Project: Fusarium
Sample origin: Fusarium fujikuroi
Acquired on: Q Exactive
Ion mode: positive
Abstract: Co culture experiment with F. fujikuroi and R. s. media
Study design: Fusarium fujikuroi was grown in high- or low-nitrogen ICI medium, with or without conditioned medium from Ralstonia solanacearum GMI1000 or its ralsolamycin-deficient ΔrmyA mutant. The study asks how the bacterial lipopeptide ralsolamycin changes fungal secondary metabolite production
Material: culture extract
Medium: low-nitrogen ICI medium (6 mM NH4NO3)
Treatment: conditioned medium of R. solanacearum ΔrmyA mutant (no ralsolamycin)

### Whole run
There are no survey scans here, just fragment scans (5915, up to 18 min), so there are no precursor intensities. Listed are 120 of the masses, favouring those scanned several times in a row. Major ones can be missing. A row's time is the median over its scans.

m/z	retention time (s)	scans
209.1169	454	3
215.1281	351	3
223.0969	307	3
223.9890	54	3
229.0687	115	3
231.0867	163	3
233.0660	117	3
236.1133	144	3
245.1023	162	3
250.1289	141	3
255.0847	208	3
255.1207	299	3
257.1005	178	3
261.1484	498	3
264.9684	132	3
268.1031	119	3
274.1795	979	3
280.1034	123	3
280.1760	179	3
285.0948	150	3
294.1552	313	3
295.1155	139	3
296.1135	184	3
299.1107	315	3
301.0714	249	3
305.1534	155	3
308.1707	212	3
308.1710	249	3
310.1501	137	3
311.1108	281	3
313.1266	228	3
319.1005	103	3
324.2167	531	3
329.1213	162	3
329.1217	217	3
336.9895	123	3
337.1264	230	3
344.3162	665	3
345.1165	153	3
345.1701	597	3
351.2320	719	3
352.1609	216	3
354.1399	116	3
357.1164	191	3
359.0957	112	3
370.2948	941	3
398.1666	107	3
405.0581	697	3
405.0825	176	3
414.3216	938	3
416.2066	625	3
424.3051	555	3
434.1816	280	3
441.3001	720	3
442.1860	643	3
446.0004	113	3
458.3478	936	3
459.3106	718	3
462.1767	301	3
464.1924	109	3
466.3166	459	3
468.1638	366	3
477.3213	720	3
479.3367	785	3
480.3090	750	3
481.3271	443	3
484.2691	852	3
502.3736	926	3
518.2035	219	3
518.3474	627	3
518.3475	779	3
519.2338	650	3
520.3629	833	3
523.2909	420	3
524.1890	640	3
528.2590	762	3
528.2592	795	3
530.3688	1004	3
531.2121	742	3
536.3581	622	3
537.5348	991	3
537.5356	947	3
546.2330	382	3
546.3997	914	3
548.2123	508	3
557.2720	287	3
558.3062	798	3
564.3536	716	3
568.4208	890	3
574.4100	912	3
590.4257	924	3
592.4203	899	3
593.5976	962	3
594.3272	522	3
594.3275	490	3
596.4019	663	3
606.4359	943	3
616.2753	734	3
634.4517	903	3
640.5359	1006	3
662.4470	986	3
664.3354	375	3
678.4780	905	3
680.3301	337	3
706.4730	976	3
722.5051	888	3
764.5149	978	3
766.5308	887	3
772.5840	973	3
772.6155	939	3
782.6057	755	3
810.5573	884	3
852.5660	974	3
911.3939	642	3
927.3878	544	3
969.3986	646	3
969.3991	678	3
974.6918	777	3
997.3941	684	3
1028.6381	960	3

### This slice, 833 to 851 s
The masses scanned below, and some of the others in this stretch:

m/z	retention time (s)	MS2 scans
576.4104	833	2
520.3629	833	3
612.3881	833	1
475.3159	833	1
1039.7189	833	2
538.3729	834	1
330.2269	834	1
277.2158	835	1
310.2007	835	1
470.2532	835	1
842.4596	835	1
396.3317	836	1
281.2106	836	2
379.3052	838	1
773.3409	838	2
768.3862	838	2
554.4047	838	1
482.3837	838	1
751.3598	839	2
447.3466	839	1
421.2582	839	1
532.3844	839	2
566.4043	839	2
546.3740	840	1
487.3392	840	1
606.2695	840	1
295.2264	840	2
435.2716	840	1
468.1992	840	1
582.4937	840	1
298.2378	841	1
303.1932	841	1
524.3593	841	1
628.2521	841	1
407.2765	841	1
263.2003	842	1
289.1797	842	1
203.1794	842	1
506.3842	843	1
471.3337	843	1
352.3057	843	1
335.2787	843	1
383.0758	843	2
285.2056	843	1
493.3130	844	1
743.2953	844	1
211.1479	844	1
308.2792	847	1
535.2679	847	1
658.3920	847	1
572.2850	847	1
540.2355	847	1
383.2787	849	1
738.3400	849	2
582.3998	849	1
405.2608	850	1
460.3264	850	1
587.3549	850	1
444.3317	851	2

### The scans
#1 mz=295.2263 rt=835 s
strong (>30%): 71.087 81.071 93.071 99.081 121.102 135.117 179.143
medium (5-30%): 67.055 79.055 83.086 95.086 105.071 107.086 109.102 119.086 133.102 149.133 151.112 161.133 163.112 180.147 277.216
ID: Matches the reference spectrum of FA 18:3;O: C18H30O3, ion [M+H]+. Only the carbons, unsaturation and extra oxygens of the chain are known.
Assigned peaks: 277.216 C18H29O2+ (loss of H2O) | 179.143 C12H19O+ | 163.112 C11H15O+ | 161.133 C12H17+ | 151.112 C10H15O+ | 149.133 C11H17+ | 135.117 C10H15+ | 133.102 C10H13+ | 121.102 C9H13+ | 119.086 C9H11+ | 109.102 C8H13+ | 107.086 C8H11+ | 105.071 C8H9+ | 99.081 C6H11O+ | 95.086 C7H11+ | 93.071 C7H9+ | 83.086 C6H11+ | 81.071 C6H9+ | 79.055 C6H7+ | 71.087 C5H11+ | 67.055 C5H7+

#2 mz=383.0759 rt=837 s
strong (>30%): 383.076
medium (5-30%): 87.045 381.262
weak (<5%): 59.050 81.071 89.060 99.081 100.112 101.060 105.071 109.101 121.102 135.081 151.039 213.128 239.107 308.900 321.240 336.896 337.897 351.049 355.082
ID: Tentative composition C20H15O8+. A better scan would help confirm this.

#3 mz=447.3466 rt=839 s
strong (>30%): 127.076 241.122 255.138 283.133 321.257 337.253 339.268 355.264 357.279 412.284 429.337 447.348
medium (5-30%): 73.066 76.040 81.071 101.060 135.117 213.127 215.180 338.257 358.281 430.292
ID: Tentative composition C28H47O4+. This ion alone may not settle the call.

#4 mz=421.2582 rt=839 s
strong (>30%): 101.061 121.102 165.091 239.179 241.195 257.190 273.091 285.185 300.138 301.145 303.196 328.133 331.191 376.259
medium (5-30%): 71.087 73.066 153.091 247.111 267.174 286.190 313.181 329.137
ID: Composition C24H37O6+; not identified further.
Assigned peaks: 331.191 C20H27O4+ (loss of C4H10O2) | 303.196 C19H27O3+ | 285.185 C19H25O2+ | 257.190 C18H25O+ | 241.195 C18H25+ | 239.179 C18H23+ | 165.091 C10H13O2+ | 153.091 C9H13O2+ | 121.102 C9H13+ | 101.061 C5H9O2+ | 73.066 C4H9O+ | 71.087 C5H11+

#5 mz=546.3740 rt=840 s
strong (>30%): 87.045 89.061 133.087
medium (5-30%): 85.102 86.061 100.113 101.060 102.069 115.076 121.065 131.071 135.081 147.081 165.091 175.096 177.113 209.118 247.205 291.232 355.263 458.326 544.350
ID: Small ions: 133.087 C6H13O3+, 131.071 C6H11O3+, 121.065 C8H9O+, 115.076 C6H11O2+, 101.060 C5H9O2+, 100.113 C6H14N+, 89.061 C4H9O2+, 87.045 C4H7O2+, 86.061 C4H8NO+, 85.102 C6H13+. Often a marker: 133.087 (polyethylene glycol unit), 89.061 (polyethylene glycol unit); isomers are possible. Formula candidates: C27H52N3O8+ 0.20. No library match.

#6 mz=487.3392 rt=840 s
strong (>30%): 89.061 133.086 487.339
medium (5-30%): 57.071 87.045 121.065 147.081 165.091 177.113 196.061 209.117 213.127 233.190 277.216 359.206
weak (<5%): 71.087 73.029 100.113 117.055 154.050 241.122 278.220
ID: Tentatively CCC(O)COC(=O)CCC(C)C1CCC2C3CCC4CC(O)CCC4(C)C3CC(O)C12C or a related isomer (C28H48O5, [M+Na]+). Likely class: Steroids and steroid derivatives. This ion alone may not settle the call.
Assigned peaks: 487.339 precursor | 277.216 C18H29O2+ | 241.122 C16H17O2+ | 233.190 C16H25O+ | 213.127 C15H17O+ | 209.117 C12H17O3+ | 165.091 C10H13O2+ | 147.081 C10H11O+ | 121.065 C8H9O+ | 117.055 C5H9O3+ | 87.045 C4H7O2+ | 73.029 C3H5O2+ | 71.087 C5H11+ | 57.071 C4H9+

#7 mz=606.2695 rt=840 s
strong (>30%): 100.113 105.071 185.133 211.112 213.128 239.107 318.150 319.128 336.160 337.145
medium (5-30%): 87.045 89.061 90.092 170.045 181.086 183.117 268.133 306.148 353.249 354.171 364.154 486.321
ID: Small ions: 105.071 C8H9+, 100.113 C6H14N+, 90.092 C4H12NO+, 89.061 C4H9O2+, 87.045 C4H7O2+. Often a marker: 89.061 (polyethylene glycol unit); isomers are possible. Formula candidates: C34H40NO9+ 0.44. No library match.

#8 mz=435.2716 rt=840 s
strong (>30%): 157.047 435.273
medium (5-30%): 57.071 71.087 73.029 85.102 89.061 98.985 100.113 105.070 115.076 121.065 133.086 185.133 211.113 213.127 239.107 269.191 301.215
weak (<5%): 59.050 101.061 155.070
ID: Likely formula C23H40O6 ([M+Na]+, ion C23H40NaO6+).
Assigned peaks: 435.273 precursor | 301.215 C18H30NaO2+ | 211.113 C15H15O+ | 185.133 C14H17+ | 157.047 C5H10NaO4+ | 121.065 C8H9O+ | 115.076 C6H11O2+ | 105.070 C8H9+ | 85.102 C6H13+ | 73.029 C3H5O2+ | 71.087 C5H11+ | 59.050 C3H7O+ | 57.071 C4H9+

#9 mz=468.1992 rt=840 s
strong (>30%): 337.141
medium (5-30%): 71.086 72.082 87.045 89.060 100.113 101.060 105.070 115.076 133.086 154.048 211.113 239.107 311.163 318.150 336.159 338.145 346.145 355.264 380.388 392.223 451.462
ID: Likely formula C24H31NO7 ([M+Na]+, ion C24H31NNaO7+).
Assigned peaks: 346.145 C22H20NO3+ | 337.141 C19H22NaO4+ | 336.159 C19H23NNaO3+ | 318.150 C21H20NO2+ | 311.163 C18H24NaO3+ | 239.107 C16H15O2+ | 211.113 C15H15O+ | 154.048 C5H9NNaO3+ | 115.076 C6H11O2+ | 105.070 C8H9+ | 101.060 C5H9O2+ | 100.113 C6H14N+ | 87.045 C4H7O2+ | 72.082 C4H10N+ | 71.086 C5H11+

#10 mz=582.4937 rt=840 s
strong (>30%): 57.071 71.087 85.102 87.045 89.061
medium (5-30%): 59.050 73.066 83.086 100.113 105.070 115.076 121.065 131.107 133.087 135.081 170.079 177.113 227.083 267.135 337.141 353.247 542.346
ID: Tentative composition C31H68NO8+. Likely class: Organooxygen compounds.
Assigned peaks: 135.081 C9H11O+ | 131.107 C7H15O2+ | 121.065 C8H9O+ | 115.076 C6H11O2+ | 105.070 C8H9+ | 87.045 C4H7O2+ | 85.102 C6H13+ | 83.086 C6H11+ | 73.066 C4H9O+ | 71.087 C5H11+ | 59.050 C3H7O+ | 57.071 C4H9+

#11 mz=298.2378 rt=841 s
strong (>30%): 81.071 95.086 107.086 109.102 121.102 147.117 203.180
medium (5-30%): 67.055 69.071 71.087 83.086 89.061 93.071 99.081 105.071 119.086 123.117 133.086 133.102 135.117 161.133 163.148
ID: Likely formula C17H28O3 ([M+NH4]+, ion C17H32NO3+).
Assigned peaks: 203.180 C15H23+ | 163.148 C12H19+ | 161.133 C12H17+ | 147.117 C11H15+ | 135.117 C10H15+ | 133.102 C10H13+ | 123.117 C9H15+ | 121.102 C9H13+ | 119.086 C9H11+ | 109.102 C8H13+ | 107.086 C8H11+ | 105.071 C8H9+ | 99.081 C6H11O+ | 95.086 C7H11+ | 93.071 C7H9+ | 83.086 C6H11+ | 81.071 C6H9+ | 71.087 C5H11+ | 69.071 C5H9+ | 67.055 C5H7+

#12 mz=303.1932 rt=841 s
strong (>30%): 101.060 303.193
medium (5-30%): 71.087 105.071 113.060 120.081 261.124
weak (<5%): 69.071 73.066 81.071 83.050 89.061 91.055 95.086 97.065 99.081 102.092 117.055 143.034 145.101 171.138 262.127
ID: Appears at about the same time as scan 11, and the two masses fit one molecule, C17H28O3, as [M+NH4]+ there and [M+Na]+ here. Going by this scan only: Small ions: 113.060 C6H9O2+, 105.071 C8H9+, 102.092 C5H12NO+, 101.060 C5H9O2+. No formula scored well. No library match.

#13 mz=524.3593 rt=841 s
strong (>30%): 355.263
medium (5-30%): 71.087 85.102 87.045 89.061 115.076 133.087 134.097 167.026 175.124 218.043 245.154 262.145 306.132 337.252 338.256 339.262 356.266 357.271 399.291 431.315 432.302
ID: Tentative composition C29H50NO7+. Some main peaks are unassigned, so the spectrum may be mixed.

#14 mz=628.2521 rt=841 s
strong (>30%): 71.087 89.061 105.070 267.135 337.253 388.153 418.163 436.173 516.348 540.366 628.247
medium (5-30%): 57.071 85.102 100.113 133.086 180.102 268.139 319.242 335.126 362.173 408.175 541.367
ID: Small ions: 133.086 C6H13O3+, 105.070 C8H9+, 100.113 C6H14N+, 89.061 C4H9O2+, 85.102 C6H13+. Often a marker: 133.086 (polyethylene glycol unit), 89.061 (polyethylene glycol unit); isomers are possible. No formula scored well. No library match.

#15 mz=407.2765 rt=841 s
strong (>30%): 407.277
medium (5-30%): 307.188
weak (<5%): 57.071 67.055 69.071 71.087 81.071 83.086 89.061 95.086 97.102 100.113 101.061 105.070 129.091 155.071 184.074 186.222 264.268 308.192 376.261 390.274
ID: Small ions: 155.071 C8H11O3+, 129.091 C7H13O2+, 105.070 C8H9+, 101.061 C5H9O2+, 100.113 C6H14N+, 97.102 C7H13+, 95.086 C7H11+, 89.061 C4H9O2+, 83.086 C6H11+, 81.071 C6H9+, 69.071 C5H9+. Often a marker: 89.061 (polyethylene glycol unit); isomers are possible. No formula scored well. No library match.

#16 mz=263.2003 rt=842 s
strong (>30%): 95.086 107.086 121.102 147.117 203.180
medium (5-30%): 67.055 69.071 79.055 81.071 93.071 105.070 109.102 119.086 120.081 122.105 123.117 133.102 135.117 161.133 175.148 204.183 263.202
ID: Comes out with scan 11, and the two masses fit one molecule, C17H28O3, as [M+NH4]+ there and [M+H-H2O]+ here. Without that clue: Precursor loses C2H4O2 to 203.180. Formula candidates: C17H27O2+ 0.83. Under C17H27O2+: assigned product ions: 203.180 C15H23+, 175.148 C13H19+, 161.133 C12H17+, 147.117 C11H15+, 135.117 C10H15+, 133.102 C10H13+, 123.117 C9H15+, 121.102 C9H13+, 119.086 C9H11+, 109.102 C8H13+, 107.086 C8H11+, 105.070 C8H9+, 95.086 C7H11+, 93.071 C7H9+, 81.071 C6H9+, 79.055 C6H7+, 69.071 C5H9+, 67.055 C5H7+. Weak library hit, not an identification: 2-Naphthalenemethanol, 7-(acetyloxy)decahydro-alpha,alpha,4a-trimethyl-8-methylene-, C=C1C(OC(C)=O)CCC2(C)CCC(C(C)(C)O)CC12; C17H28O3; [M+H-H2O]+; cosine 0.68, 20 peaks.

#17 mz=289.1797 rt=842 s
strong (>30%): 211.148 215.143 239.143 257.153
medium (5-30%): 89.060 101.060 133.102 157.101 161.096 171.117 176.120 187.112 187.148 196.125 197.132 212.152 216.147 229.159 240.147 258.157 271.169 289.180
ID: Composition C18H25O3+; not identified further.
Assigned peaks: 289.180 precursor | 257.153 C17H21O2+ (loss of CH4O) | 239.143 C17H19O+ | 229.159 C16H21O+ (loss of C2H4O2) | 215.143 C15H19O+ (loss of C3H6O2) | 211.148 C16H19+ (loss of C2H6O3) | 196.125 C15H16+• | 187.148 C14H19+ | 187.112 C13H15O+ | 176.120 C12H16O+• | 171.117 C13H15+ | 161.096 C11H13O+ | 157.101 C12H13+ | 133.102 C10H13+ | 101.060 C5H9O2+

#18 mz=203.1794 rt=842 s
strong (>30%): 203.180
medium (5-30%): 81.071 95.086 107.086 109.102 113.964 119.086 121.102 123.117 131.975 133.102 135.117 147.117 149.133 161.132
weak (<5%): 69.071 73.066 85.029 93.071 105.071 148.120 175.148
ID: Composition C15H23+; not identified further.
Assigned peaks: 203.180 precursor | 175.148 C13H19+ (loss of C2H4) | 161.132 C12H17+ (loss of C3H6) | 149.133 C11H17+ (loss of C4H6) | 147.117 C11H15+ (loss of C4H8) | 135.117 C10H15+ (loss of C5H8) | 133.102 C10H13+ (loss of C5H10) | 123.117 C9H15+ (loss of C6H8) | 121.102 C9H13+ (loss of C6H10) | 119.086 C9H11+ (loss of C6H12) | 109.102 C8H13+ (loss of C7H10) | 107.086 C8H11+ (loss of C7H12) | 105.071 C8H9+ (loss of C7H14) | 95.086 C7H11+ | 93.071 C7H9+ | 81.071 C6H9+ | 69.071 C5H9+

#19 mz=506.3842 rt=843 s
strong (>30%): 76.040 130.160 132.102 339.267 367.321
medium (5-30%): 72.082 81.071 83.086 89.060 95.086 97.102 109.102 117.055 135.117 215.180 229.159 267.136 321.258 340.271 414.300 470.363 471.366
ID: Likely formula C30H51NO5 ([M+H]+, ion C30H52NO5+). Likely class: Steroids and steroid derivatives.
Assigned peaks: 470.363 C30H48NO3+ (loss of 2 H2O) | 367.321 C23H43O3+ | 229.159 C16H21O+ | 215.180 C16H23+ | 135.117 C10H15+ | 132.102 C6H14NO2+ | 130.160 C8H20N+ | 117.055 C5H9O3+ | 109.102 C8H13+ | 97.102 C7H13+ | 95.086 C7H11+ | 83.086 C6H11+ | 81.071 C6H9+ | 76.040 C2H6NO2+ | 72.082 C4H10N+

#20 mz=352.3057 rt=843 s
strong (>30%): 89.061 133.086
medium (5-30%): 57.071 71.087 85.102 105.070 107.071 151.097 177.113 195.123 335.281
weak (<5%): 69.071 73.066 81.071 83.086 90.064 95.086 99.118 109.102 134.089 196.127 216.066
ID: Likely formula C18H38O5 ([M+NH4]+, ion C18H42NO5+). Likely class: Organooxygen compounds.
Assigned peaks: 335.281 C18H39O5+ (loss of NH3) | 195.123 C8H19O5+ | 151.097 C6H15O4+ | 107.071 C4H11O3+ | 105.070 C8H9+ | 85.102 C6H13+ | 83.086 C6H11+ | 73.066 C4H9O+ | 71.087 C5H11+ | 57.071 C4H9+
Structure candidates for C18H38O5 [M+NH4]+, most likely first: 2-[2-[2-(2-decoxyethoxy)ethoxy]ethoxy]ethanol, CCCCCCCCCCOCCOCCOCCOCCO (0.37) | 2-[2-[2-[2-(8-methylnonoxy)ethoxy]ethoxy]ethoxy]ethanol, CC(C)CCCCCCCOCCOCCOCCOCCO (0.05) | not listed (0.58)

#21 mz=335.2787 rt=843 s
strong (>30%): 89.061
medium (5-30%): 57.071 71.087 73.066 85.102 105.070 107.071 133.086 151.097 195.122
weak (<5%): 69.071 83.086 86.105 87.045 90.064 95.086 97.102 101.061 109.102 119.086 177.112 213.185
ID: Comes out with scan 20, and together they fit one molecule, C18H38O5, as [M+NH4]+ there and [M+H]+ here. Tentatively 2-[2-[2-(2-decoxyethoxy)ethoxy]ethoxy]ethanol, CCCCCCCCCCOCCOCCOCCOCCO or a related isomer (C18H38O5, [M+H]+). Likely class: Organooxygen compounds.
Assigned peaks: 151.097 C6H15O4+ | 107.071 C4H11O3+ | 105.070 C8H9+ | 85.102 C6H13+ | 83.086 C6H11+ | 73.066 C4H9O+ | 71.087 C5H11+ | 57.071 C4H9+

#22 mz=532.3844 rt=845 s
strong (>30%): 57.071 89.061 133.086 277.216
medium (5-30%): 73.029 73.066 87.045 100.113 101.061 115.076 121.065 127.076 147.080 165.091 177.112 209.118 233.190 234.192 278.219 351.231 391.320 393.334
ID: [M+NH4]+ of C28H50O8, probably CC(C)(C)CC(C)(C)c1ccc(OCCOCCOCCOCCOCCOCCOCCO)cc1. Likely class: Benzene and substituted derivatives.
Assigned peaks: 277.216 C18H29O2+ (*CCOCCOc1ccc(C(C)(C)CC(C)(C)C)cc1) | 233.190 C16H25O+ (*CCOc1ccc(C(C)(C)CC(C)(C)C)cc1) | 209.118 C12H17O3+ | 165.091 C10H13O2+ | 147.080 C10H11O+ | 127.076 C7H11O2+ | 121.065 C8H9O+ | 115.076 C6H11O2+ | 101.061 C5H9O2+ | 87.045 C4H7O2+ | 73.066 C4H9O+ | 73.029 C3H5O2+ | 57.071 C4H9+ (*C(C)(C)C)
Structure candidates for C28H50O8 [M+NH4]+, most likely first: CC(C)(C)CC(C)(C)c1ccc(OCCOCCOCCOCCOCCOCCOCCO)cc1 (0.76) | not listed (0.24)

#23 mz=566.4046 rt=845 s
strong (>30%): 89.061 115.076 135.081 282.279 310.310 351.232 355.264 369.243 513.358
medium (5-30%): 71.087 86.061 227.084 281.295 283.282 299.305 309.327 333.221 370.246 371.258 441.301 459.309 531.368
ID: Small ions: 135.081 C9H11O+, 115.076 C6H11O2+, 89.061 C4H9O2+, 86.061 C4H8NO+. Often a marker: 89.061 (polyethylene glycol unit); isomers are possible. No formula scored well. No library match.

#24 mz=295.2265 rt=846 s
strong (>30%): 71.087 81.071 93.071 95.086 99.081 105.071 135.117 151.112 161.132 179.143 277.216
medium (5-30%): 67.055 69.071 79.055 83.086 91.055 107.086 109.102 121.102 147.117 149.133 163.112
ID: Tentatively the lipid FA 18:3;O (C18H30O3, [M+H]+).
Assigned peaks: 277.216 C18H29O2+ (loss of H2O) | 179.143 C12H19O+ | 163.112 C11H15O+ | 161.132 C12H17+ | 151.112 C10H15O+ | 149.133 C11H17+ | 147.117 C11H15+ | 135.117 C10H15+ | 121.102 C9H13+ | 109.102 C8H13+ | 107.086 C8H11+ | 105.071 C8H9+ | 99.081 C6H11O+ | 95.086 C7H11+ | 93.071 C7H9+ | 91.055 C7H7+ | 83.086 C6H11+ | 81.071 C6H9+ | 79.055 C6H7+ | 71.087 C5H11+ | 69.071 C5H9+ | 67.055 C5H7+

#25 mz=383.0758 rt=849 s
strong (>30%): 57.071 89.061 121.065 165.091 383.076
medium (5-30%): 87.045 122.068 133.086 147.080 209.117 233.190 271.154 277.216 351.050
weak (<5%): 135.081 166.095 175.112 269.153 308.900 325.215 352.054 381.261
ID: Tentative composition C20H15O8+.

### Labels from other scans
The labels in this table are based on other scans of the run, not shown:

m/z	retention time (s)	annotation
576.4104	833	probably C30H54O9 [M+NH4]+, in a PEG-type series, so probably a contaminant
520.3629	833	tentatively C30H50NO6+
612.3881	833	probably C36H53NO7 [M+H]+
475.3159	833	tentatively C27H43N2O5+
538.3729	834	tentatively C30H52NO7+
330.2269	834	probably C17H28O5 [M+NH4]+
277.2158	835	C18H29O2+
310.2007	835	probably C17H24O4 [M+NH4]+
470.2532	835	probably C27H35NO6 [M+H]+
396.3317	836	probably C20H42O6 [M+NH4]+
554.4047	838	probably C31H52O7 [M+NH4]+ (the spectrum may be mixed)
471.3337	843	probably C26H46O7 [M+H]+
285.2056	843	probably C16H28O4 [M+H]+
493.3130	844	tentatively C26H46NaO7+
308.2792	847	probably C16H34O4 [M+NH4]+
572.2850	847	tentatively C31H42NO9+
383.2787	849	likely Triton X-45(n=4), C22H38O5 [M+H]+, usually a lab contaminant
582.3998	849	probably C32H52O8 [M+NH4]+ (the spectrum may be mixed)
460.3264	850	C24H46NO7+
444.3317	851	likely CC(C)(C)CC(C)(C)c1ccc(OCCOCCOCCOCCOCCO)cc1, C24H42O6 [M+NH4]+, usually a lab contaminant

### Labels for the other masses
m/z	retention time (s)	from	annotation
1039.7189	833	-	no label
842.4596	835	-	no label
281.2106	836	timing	probably [M+H]+ of the molecule that gives 298.2378 (C17H28O3)
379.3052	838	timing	probably [M+H]+ of the molecule that gives 396.3317 (C20H42O6)
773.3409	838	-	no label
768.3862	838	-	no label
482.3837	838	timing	probably [M+NH4]+ of the molecule that gives 487.3392 (C28H48O5)
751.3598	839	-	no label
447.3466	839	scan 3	tentatively C28H47O4+
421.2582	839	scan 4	C24H37O6+
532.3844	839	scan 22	likely CC(C)(C)CC(C)(C)c1ccc(OCCOCCOCCOCCOCCOCCOCCO)cc1, C28H50O8 [M+NH4]+, usually a lab contaminant
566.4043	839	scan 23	no label
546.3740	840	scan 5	no label
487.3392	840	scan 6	tentatively CCC(O)COC(=O)CCC(C)C1CCC2C3CCC4CC(O)CCC4(C)C3CC(O)C12C or an isomer, C28H48O5 [M+Na]+
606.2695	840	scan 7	no label
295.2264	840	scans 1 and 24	putatively FA 18:3;O, C18H30O3 [M+H]+
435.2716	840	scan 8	probably C23H40O6 [M+Na]+
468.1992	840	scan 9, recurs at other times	probably C24H31NO7 [M+Na]+ (perhaps background, or a peak's tail)
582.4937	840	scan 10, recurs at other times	tentatively C31H68NO8+ (perhaps background, or a peak's tail)
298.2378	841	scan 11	probably C17H28O3 [M+NH4]+
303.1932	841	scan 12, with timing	probably [M+Na]+ of the molecule that gives 298.2378 (C17H28O3)
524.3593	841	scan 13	tentatively C29H50NO7+ (the spectrum may be mixed)
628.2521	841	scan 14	no label
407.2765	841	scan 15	no label
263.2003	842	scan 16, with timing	probably [M+H-H2O]+ of the molecule that gives 298.2378 (C17H28O3)
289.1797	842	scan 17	C18H25O3+
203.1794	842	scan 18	C15H23+
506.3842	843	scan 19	probably C30H51NO5 [M+H]+
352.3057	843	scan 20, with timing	probably [M+NH4]+ of the molecule that gives 335.2787 (C18H38O5), usually a lab contaminant
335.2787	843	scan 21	tentatively 2-[2-[2-(2-decoxyethoxy)ethoxy]ethoxy]ethanol or an isomer, C18H38O5 [M+H]+, usually a lab contaminant
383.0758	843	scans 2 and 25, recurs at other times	tentatively C20H15O8+ (perhaps background, or a peak's tail)
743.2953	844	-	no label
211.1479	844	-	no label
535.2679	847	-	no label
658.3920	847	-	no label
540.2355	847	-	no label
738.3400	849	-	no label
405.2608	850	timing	probably [M+Na]+ of the molecule that gives 383.2787 (likely Triton X-45(n=4)), usually a lab contaminant
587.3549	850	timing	probably [M+Na]+ of the molecule that gives 582.3998 (C32H52O8)

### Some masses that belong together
- At 836 s, 2 masses probably come from one molecule, C20H42O6: 396.3317 [M+NH4]+ and 379.3052 [M+H]+.
- At 840 s, 2 masses probably come from one molecule, tentatively CCC(O)COC(=O)CCC(C)C1CCC2C3CCC4CC(O)CCC4(C)C3CC(O)C12C or an isomer (C28H48O5): 487.3392 [M+Na]+ and 482.3837 [M+NH4]+.
- At 841 s, 4 masses probably come from one molecule, C17H28O3: 298.2378 [M+NH4]+, 281.2106 [M+H]+, 303.1932 [M+Na]+ and 263.2003 [M+H-H2O]+.
- At 843 s, 2 masses probably come from one molecule, tentatively 2-[2-[2-(2-decoxyethoxy)ethoxy]ethoxy]ethanol or an isomer (C18H38O5), usually a lab contaminant: 335.2787 [M+H]+ and 352.3057 [M+NH4]+.
- At 849 s, 2 masses probably come from one molecule, likely Triton X-45(n=4) (C22H38O5), usually a lab contaminant: 383.2787 [M+H]+ and 405.2608 [M+Na]+.
- At 849 s, 2 masses probably come from one molecule, C32H52O8: 582.3998 [M+NH4]+ and 587.3549 [M+Na]+.